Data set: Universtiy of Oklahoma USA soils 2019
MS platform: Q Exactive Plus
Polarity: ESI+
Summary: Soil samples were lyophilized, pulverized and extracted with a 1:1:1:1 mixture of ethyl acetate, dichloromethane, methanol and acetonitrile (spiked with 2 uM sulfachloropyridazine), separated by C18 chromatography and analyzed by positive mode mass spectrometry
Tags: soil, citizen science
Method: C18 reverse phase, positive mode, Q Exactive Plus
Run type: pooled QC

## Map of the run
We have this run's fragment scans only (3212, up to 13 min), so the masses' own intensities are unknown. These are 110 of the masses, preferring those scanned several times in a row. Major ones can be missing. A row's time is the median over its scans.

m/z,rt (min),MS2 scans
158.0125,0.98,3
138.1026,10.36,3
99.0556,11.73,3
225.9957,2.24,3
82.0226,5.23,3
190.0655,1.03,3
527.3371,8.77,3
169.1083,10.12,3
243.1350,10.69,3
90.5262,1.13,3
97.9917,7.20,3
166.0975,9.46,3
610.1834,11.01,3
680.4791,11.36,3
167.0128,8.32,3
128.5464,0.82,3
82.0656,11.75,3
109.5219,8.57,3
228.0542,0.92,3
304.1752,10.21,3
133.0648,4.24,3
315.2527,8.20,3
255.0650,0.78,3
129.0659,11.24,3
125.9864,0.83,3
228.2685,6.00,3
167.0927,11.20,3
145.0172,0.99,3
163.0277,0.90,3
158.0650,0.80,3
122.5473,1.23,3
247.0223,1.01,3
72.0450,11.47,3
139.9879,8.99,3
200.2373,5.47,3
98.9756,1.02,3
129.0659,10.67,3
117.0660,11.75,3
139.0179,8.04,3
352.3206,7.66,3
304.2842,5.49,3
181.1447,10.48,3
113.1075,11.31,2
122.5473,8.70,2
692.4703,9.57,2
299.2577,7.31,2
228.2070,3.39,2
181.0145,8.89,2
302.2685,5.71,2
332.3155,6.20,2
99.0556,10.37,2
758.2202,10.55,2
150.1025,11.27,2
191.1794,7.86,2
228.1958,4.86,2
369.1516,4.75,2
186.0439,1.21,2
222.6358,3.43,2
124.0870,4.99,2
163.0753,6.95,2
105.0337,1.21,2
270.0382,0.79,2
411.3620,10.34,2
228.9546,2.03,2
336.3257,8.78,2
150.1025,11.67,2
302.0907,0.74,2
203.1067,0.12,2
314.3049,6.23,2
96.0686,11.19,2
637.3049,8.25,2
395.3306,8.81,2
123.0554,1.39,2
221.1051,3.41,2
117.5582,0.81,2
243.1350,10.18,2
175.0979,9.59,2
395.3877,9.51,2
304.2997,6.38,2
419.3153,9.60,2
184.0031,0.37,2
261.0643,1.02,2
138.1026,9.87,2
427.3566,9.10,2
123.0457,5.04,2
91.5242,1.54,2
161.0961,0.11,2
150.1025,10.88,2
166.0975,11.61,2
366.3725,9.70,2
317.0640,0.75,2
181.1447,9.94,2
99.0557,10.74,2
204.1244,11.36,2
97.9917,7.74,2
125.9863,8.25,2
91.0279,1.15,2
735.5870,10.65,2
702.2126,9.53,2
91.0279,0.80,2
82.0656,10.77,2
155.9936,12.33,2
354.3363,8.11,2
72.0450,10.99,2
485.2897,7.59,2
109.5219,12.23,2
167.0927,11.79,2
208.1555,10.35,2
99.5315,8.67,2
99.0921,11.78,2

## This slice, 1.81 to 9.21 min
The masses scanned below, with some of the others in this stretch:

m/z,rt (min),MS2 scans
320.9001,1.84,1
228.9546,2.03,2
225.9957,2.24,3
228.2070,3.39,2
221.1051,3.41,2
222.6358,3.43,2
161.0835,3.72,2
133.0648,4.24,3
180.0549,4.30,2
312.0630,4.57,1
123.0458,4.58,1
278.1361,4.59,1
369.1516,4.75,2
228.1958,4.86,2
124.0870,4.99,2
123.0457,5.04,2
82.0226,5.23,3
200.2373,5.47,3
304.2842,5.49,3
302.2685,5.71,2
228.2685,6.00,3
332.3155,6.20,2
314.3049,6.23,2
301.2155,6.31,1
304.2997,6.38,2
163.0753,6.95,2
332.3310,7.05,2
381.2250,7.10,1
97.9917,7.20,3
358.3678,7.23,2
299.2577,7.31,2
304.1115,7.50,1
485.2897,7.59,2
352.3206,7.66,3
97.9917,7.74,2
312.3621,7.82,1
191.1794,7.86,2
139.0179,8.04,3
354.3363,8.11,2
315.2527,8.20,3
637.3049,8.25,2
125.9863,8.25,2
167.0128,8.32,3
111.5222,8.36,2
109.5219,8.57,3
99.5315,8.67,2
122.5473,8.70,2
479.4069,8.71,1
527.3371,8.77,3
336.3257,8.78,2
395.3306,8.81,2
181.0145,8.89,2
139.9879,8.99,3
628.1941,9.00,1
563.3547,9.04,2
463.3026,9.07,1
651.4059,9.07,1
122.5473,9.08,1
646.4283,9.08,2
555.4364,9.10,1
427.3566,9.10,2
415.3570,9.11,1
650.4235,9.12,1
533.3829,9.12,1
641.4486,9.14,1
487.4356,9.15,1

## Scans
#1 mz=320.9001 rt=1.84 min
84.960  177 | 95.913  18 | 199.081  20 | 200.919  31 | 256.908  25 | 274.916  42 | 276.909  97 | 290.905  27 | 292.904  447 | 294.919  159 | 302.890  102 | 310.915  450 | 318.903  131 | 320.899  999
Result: Likely inorganic or metal-containing ion. Confidence 0.80.

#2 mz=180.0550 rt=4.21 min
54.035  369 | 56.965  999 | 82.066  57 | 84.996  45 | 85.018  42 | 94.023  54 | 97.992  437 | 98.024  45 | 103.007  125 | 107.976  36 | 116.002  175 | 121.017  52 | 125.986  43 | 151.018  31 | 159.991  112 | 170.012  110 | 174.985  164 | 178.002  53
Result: By mass alone: 54.035 C3H4N+.

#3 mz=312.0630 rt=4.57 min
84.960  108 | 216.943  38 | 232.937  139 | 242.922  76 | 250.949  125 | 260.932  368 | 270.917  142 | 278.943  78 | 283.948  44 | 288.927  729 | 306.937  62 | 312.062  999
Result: Likely inorganic or metal-containing ion. Confidence 0.80.

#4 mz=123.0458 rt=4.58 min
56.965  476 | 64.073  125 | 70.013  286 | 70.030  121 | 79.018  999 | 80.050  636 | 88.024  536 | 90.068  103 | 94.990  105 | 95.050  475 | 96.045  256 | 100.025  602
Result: By mass alone: 95.050 C6H7O+, 79.018 C5H3O+.

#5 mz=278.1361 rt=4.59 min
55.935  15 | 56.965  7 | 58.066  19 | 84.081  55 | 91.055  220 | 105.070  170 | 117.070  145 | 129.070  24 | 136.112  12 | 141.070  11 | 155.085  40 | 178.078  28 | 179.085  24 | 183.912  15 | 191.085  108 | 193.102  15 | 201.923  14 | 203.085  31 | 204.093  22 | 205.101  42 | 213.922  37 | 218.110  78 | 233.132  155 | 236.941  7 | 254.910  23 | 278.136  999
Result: Likely inorganic or metal-containing ion. This scan alone may not settle the call. Confidence 0.78.

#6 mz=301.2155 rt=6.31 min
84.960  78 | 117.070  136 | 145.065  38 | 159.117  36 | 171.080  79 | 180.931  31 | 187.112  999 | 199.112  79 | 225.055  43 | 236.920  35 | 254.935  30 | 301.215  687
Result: C20H29O2+; most likely C20H28O2 as [M+H]+. No structure assigned. Confidence 0.82. Likely class: Prenol lipids.
Assigned peaks: 301.215 C20H29O2+ precursor; 199.112 C14H15O+ (C6H14O lost); 187.112 C13H15O+ (C7H14O lost); 171.080 C12H11O+ (C8H18O lost); 117.070 C9H9+ (C11H20O2 lost)
Chance of each structure for C20H28O2 [M+H]+: 7-oxodehydroabietinol, CC(C)c1ccc2c(c1)C(=O)CC1C(C)(CO)CCCC21C 0.23; not listed 0.77

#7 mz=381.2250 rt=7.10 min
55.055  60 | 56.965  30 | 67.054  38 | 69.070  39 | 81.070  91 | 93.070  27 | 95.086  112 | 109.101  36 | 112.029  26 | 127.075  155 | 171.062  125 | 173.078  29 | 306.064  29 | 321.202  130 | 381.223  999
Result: By mass alone: 127.075 C7H11O2+, 109.101 C8H13+, 95.086 C7H11+, 93.070 C7H9+, 81.070 C6H9+, 69.070 C5H9+, 67.054 C5H7+, 55.055 C4H7+.

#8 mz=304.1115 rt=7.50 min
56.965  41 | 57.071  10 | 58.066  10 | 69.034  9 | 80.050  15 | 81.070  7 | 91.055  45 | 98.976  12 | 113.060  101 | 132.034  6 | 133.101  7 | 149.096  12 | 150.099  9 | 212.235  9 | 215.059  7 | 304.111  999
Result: By mass alone: 149.096 C10H13O+, 133.101 C10H13+, 113.060 C6H9O2+, 91.055 C7H7+, 81.070 C6H9+, 80.050 C5H6N+, 69.034 C4H5O+, 58.066 C3H8N+, 57.071 C4H9+. Possible markers: 91.055 (benzyl or tropylium).

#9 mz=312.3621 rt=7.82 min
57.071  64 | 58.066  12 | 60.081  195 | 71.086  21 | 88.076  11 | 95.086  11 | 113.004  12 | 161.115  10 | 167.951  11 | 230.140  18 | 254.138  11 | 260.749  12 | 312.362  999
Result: Likely trimethyl(octadecyl)azanium, CCCCCCCCCCCCCCCCCC[N+](C)(C)C or a close isomer (C21H46N, [M]+). Confidence 0.76. Likely class: Organonitrogen compounds.
Assigned peaks: 312.362 C21H46N+ precursor; 71.086 C5H11+; 60.081 C3H10N+; 58.066 C3H8N+; 57.071 C4H9+

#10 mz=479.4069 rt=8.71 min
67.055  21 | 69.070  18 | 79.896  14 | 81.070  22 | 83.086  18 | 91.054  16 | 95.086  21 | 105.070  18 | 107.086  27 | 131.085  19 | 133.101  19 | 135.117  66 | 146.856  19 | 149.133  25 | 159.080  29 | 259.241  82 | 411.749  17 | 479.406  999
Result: C28H56NaO4+; most likely C28H56O4 as [M+Na]+. No structure assigned. This ion alone may not settle the call. Confidence 0.81.
Assigned peaks: 479.406 C28H56NaO4+ precursor; 259.241 C19H31+; 149.133 C11H17+; 135.117 C10H15+; 133.101 C10H13+; 131.085 C10H11+; 107.086 C8H11+; 105.070 C8H9+; 95.086 C7H11+; 91.054 C7H7+; 83.086 C6H11+; 81.070 C6H9+; 69.070 C5H9+; 67.055 C5H7+

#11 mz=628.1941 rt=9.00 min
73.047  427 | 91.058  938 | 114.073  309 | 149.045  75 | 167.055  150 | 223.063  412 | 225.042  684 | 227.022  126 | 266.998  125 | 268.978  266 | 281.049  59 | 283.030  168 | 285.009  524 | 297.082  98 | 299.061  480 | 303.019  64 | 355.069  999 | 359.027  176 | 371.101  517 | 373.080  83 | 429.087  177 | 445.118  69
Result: Likely siloxane background ion. Confidence 0.95.

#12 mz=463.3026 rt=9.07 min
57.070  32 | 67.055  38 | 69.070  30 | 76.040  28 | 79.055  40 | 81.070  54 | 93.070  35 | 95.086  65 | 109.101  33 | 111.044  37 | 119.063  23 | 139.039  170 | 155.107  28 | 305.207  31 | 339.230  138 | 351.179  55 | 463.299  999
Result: By mass alone: 155.107 C9H15O2+, 111.044 C6H7O2+, 109.101 C8H13+, 95.086 C7H11+, 93.070 C7H9+, 81.070 C6H9+, 79.055 C6H7+, 69.070 C5H9+, 67.055 C5H7+, 57.070 C4H9+.

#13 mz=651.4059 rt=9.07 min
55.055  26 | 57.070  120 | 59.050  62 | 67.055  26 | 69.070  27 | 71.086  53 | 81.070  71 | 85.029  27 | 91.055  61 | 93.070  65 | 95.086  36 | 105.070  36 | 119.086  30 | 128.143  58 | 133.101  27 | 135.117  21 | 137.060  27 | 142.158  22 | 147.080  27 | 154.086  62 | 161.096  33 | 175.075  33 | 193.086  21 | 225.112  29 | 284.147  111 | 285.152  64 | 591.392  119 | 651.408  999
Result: By mass alone: 135.117 C10H15+, 133.101 C10H13+, 128.143 C8H18N+, 119.086 C9H11+, 105.070 C8H9+, 95.086 C7H11+, 93.070 C7H9+, 91.055 C7H7+, 85.029 C4H5O2+, 81.070 C6H9+, 71.086 C5H11+, 69.070 C5H9+, 67.055 C5H7+, 59.050 C3H7O+, 57.070 C4H9+, 55.055 C4H7+. Possible markers: 91.055 (benzyl or tropylium).

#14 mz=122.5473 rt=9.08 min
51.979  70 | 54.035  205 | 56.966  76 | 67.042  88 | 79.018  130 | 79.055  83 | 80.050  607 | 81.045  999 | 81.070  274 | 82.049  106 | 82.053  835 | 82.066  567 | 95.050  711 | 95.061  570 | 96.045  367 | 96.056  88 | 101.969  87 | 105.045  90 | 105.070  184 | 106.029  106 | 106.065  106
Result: No annotation.

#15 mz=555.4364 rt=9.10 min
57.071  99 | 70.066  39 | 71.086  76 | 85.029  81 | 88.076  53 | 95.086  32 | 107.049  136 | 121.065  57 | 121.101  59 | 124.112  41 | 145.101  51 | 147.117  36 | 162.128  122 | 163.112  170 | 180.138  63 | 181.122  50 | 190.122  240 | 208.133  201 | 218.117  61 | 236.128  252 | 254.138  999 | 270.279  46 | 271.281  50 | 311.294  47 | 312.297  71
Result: Best ion formula, uncertain: C31H59N2O6+. Confidence 0.57.
Assigned peaks: 311.294 C20H39O2+; 270.279 C17H36NO+; 254.138 C13H20NO4+; 236.128 C13H18NO3+; 218.117 C13H16NO2+; 208.133 C12H18NO2+; 190.122 C12H16NO+; 181.122 C11H17O2+; 180.138 C11H18NO+; 163.112 C11H15O+; 162.128 C11H16N+; 145.101 C11H13+; 124.112 C8H14N+; 121.101 C9H13+; 121.065 C8H9O+; 107.049 C7H7O+; 88.076 C4H10NO+; 85.029 C4H5O2+; 71.086 C5H11+; 57.071 C4H9+

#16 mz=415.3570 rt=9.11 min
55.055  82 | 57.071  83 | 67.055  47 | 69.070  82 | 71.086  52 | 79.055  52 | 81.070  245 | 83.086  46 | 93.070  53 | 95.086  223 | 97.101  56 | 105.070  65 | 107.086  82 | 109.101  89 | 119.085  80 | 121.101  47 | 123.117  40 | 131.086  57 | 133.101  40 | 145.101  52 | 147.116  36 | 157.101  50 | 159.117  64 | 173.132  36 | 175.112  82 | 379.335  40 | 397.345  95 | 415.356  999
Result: C28H47O2+; most likely C28H46O2 as [M+H]+. No structure assigned. Confidence 0.84. Likely class: Steroids and steroid derivatives.
Assigned peaks: 415.356 C28H47O2+ precursor; 379.335 C28H43+ (2 H2O lost); 175.112 C12H15O+; 173.132 C13H17+; 159.117 C12H15+; 157.101 C12H13+; 147.116 C11H15+; 145.101 C11H13+; 133.101 C10H13+; 131.086 C10H11+; 123.117 C9H15+; 121.101 C9H13+; 119.085 C9H11+; 109.101 C8H13+; 107.086 C8H11+; 105.070 C8H9+; 97.101 C7H13+; 95.086 C7H11+; 93.070 C7H9+; 83.086 C6H11+; 81.070 C6H9+; 79.055 C6H7+; 71.086 C5H11+; 69.070 C5H9+; 67.055 C5H7+; 57.071 C4H9+; 55.055 C4H7+
Chance of each structure for C28H46O2 [M+H]+: 7-Ketocampesterol, CC(C)C(C)CCC(C)C1CCC2C3C(=O)C=C4CC(O)CCC4(C)C3CCC12C 0.12; CC(C)C(C)CCC(C)C1CCC2C3C(C=O)=C4CC(O)CCC4(C)C3CCC12C 0.10; 5a-Campestan-3,6-dion, CC(C)C(C)CCC(C)C1CCC2C3CC(=O)C4CC(=O)CCC4(C)C3CCC12C 0.04; CCC(CCCC1CCC2C3C(=O)C=C4CC(O)CCC4(C)C3CCC12C)C(C)C 0.04; CC(CCCC(C)(C)C)C1CCC2C3C(=O)C=C4CC(O)CCC4(C)C3CCC12C 0.03; not listed 0.67

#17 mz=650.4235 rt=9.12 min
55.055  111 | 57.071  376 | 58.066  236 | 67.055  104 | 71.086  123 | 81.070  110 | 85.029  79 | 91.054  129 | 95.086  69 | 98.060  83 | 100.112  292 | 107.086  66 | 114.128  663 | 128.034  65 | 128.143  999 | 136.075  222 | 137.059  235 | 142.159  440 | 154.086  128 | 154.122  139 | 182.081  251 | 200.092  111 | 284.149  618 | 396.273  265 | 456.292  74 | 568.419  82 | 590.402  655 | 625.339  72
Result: Neutral losses: C2H4O2 to 590.402. By mass alone: 142.159 C9H20N+, 128.143 C8H18N+, 128.034 C5H6NO3+, 114.128 C7H16N+, 107.086 C8H11+, 100.112 C6H14N+, 98.060 C5H8NO+, 95.086 C7H11+, 91.054 C7H7+, 85.029 C4H5O2+, 81.070 C6H9+, 71.086 C5H11+, 67.055 C5H7+, 58.066 C3H8N+, 57.071 C4H9+, 55.055 C4H7+.

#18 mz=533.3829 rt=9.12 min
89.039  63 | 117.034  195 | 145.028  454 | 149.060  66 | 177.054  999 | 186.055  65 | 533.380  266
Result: Likely COc1cc(C=CC(=O)OCCCCCCCCCCCCCCCCCCCCCC(=O)O)ccc1O or a close isomer (C32H52O6, [M+H]+). Confidence 0.71. Likely class: Cinnamic acids and derivatives.
Assigned peaks: 533.380 C32H53O6+ precursor; 177.054 C10H9O3+; 149.060 C9H9O2+; 145.028 C9H5O2+; 117.034 C8H5O+; 89.039 C7H5+

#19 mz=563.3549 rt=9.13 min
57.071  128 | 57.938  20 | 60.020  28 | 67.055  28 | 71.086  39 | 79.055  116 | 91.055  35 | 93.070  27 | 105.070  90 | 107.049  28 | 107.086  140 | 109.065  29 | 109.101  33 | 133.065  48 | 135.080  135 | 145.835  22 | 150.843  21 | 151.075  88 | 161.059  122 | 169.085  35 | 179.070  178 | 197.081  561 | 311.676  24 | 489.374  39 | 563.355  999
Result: By mass alone: 109.101 C8H13+, 109.065 C7H9O+, 107.086 C8H11+, 105.070 C8H9+, 91.055 C7H7+, 79.055 C6H7+, 71.086 C5H11+, 67.055 C5H7+, 57.071 C4H9+.

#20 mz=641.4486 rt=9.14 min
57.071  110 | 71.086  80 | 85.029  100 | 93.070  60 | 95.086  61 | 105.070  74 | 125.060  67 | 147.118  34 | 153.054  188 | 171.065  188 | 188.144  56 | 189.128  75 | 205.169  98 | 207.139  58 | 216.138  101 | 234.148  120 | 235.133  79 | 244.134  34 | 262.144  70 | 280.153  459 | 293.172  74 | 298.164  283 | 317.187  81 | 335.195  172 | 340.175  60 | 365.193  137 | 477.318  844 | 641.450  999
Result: By mass alone: 125.060 C7H9O2+, 105.070 C8H9+, 95.086 C7H11+, 93.070 C7H9+, 85.029 C4H5O2+, 71.086 C5H11+, 57.071 C4H9+.

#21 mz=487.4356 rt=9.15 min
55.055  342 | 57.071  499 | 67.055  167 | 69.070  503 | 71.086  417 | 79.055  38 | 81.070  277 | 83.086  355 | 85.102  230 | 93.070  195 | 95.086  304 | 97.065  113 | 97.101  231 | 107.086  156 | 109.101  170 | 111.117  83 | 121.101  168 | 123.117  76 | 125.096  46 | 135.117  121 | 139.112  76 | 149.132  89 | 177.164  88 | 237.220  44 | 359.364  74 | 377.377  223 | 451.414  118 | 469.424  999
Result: Tentatively the lipid MG 26:0;O (C29H58O5, [M+H]+). Confidence 0.52.
Assigned peaks: 469.424 C29H57O4+ (H2O lost); 451.414 C29H55O3+ (2 H2O lost); 177.164 C13H21+; 149.132 C11H17+; 139.112 C9H15O+; 135.117 C10H15+; 125.096 C8H13O+; 123.117 C9H15+; 121.101 C9H13+; 111.117 C8H15+; 109.101 C8H13+; 107.086 C8H11+; 97.101 C7H13+; 97.065 C6H9O+; 95.086 C7H11+; 93.070 C7H9+; 85.102 C6H13+; 83.086 C6H11+; 81.070 C6H9+; 71.086 C5H11+; 69.070 C5H9+; 67.055 C5H7+; 57.071 C4H9+; 55.055 C4H7+

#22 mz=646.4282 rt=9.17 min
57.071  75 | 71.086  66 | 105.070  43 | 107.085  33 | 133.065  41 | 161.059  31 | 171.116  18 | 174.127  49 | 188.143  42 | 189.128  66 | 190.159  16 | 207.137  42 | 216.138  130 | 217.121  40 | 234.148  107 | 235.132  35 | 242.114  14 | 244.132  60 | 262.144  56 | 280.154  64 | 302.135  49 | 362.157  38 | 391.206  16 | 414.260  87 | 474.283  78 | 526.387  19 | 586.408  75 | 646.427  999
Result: Best ion formula, uncertain: C35H61NNaO8+. This scan alone may not settle the call. Confidence 0.75.
Assigned peaks: 646.427 C35H61NNaO8+ precursor; 586.408 C33H57NNaO6+ (C2H4O2 lost); 526.387 C31H53NNaO4+ (C4H8O4 lost); 474.283 C25H41NNaO6+ (C10H20O2 lost); 362.157 C17H25NNaO6+; 280.154 C15H22NO4+; 262.144 C15H20NO3+; 244.132 C13H19NNaO2+; 235.132 C14H19O3+; 234.148 C14H20NO2+; 216.138 C14H18NO+; 190.159 C13H20N+; 189.128 C13H17O+; 174.127 C12H16N+; 171.116 C13H15+; 161.059 C10H9O2+; 133.065 C9H9O+; 107.085 C8H11+; 105.070 C8H9+; 71.086 C5H11+; 57.071 C4H9+

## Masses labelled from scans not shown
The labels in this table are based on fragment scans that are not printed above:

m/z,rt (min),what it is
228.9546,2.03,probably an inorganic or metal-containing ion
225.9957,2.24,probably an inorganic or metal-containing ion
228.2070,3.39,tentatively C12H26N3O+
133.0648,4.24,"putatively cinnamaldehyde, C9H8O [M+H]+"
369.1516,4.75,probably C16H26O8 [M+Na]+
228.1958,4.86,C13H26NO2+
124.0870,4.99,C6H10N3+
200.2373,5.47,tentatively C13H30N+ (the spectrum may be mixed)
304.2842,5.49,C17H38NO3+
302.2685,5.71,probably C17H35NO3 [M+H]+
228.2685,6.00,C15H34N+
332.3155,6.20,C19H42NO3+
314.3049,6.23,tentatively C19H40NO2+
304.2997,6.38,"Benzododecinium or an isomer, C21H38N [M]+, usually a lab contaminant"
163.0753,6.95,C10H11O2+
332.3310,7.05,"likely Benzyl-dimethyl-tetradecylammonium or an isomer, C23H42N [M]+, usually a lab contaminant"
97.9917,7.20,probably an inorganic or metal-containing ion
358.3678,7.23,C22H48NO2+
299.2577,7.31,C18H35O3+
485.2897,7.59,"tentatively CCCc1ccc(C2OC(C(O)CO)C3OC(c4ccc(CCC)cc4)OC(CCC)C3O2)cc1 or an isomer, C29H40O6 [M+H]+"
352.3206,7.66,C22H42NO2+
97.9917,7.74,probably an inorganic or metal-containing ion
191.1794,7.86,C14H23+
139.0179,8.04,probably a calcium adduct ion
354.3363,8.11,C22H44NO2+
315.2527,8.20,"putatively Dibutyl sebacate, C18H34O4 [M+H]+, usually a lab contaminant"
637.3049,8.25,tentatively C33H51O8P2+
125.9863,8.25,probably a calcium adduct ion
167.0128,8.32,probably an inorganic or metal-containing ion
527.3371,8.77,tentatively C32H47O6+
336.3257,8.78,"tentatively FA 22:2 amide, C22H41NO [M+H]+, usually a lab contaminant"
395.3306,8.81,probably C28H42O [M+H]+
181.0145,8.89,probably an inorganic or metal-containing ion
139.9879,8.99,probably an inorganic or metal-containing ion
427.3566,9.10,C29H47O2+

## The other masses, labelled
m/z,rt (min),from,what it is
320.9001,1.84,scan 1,probably an inorganic or metal-containing ion
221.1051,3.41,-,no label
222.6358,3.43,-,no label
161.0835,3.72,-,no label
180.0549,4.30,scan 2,no label
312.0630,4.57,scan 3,probably an inorganic or metal-containing ion
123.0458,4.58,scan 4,no label
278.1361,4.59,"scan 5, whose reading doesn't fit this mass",no label
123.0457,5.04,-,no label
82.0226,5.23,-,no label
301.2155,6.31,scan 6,probably C20H28O2 [M+H]+
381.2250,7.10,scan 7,no label
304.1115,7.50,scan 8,no label
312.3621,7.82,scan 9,"likely trimethyl(octadecyl)azanium or an isomer, C21H46N [M]+, usually a lab contaminant"
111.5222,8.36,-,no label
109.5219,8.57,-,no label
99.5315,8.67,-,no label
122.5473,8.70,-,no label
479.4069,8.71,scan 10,probably C28H56O4 [M+Na]+
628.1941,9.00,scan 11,probably a siloxane background ion
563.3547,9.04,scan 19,no label
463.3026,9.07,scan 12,no label
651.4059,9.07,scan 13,no label
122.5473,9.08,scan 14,no label
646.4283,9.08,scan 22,tentatively C35H61NNaO8+
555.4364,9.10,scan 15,tentatively C31H59N2O6+
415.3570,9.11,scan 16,probably C28H46O2 [M+H]+
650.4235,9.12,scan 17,no label
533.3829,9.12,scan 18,"likely COc1cc(C=CC(=O)OCCCCCCCCCCCCCCCCCCCCCC(=O)O)ccc1O or an isomer, C32H52O6 [M+H]+"
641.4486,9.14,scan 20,no label
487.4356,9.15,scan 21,"tentatively MG 26:0;O, C29H58O5 [M+H]+"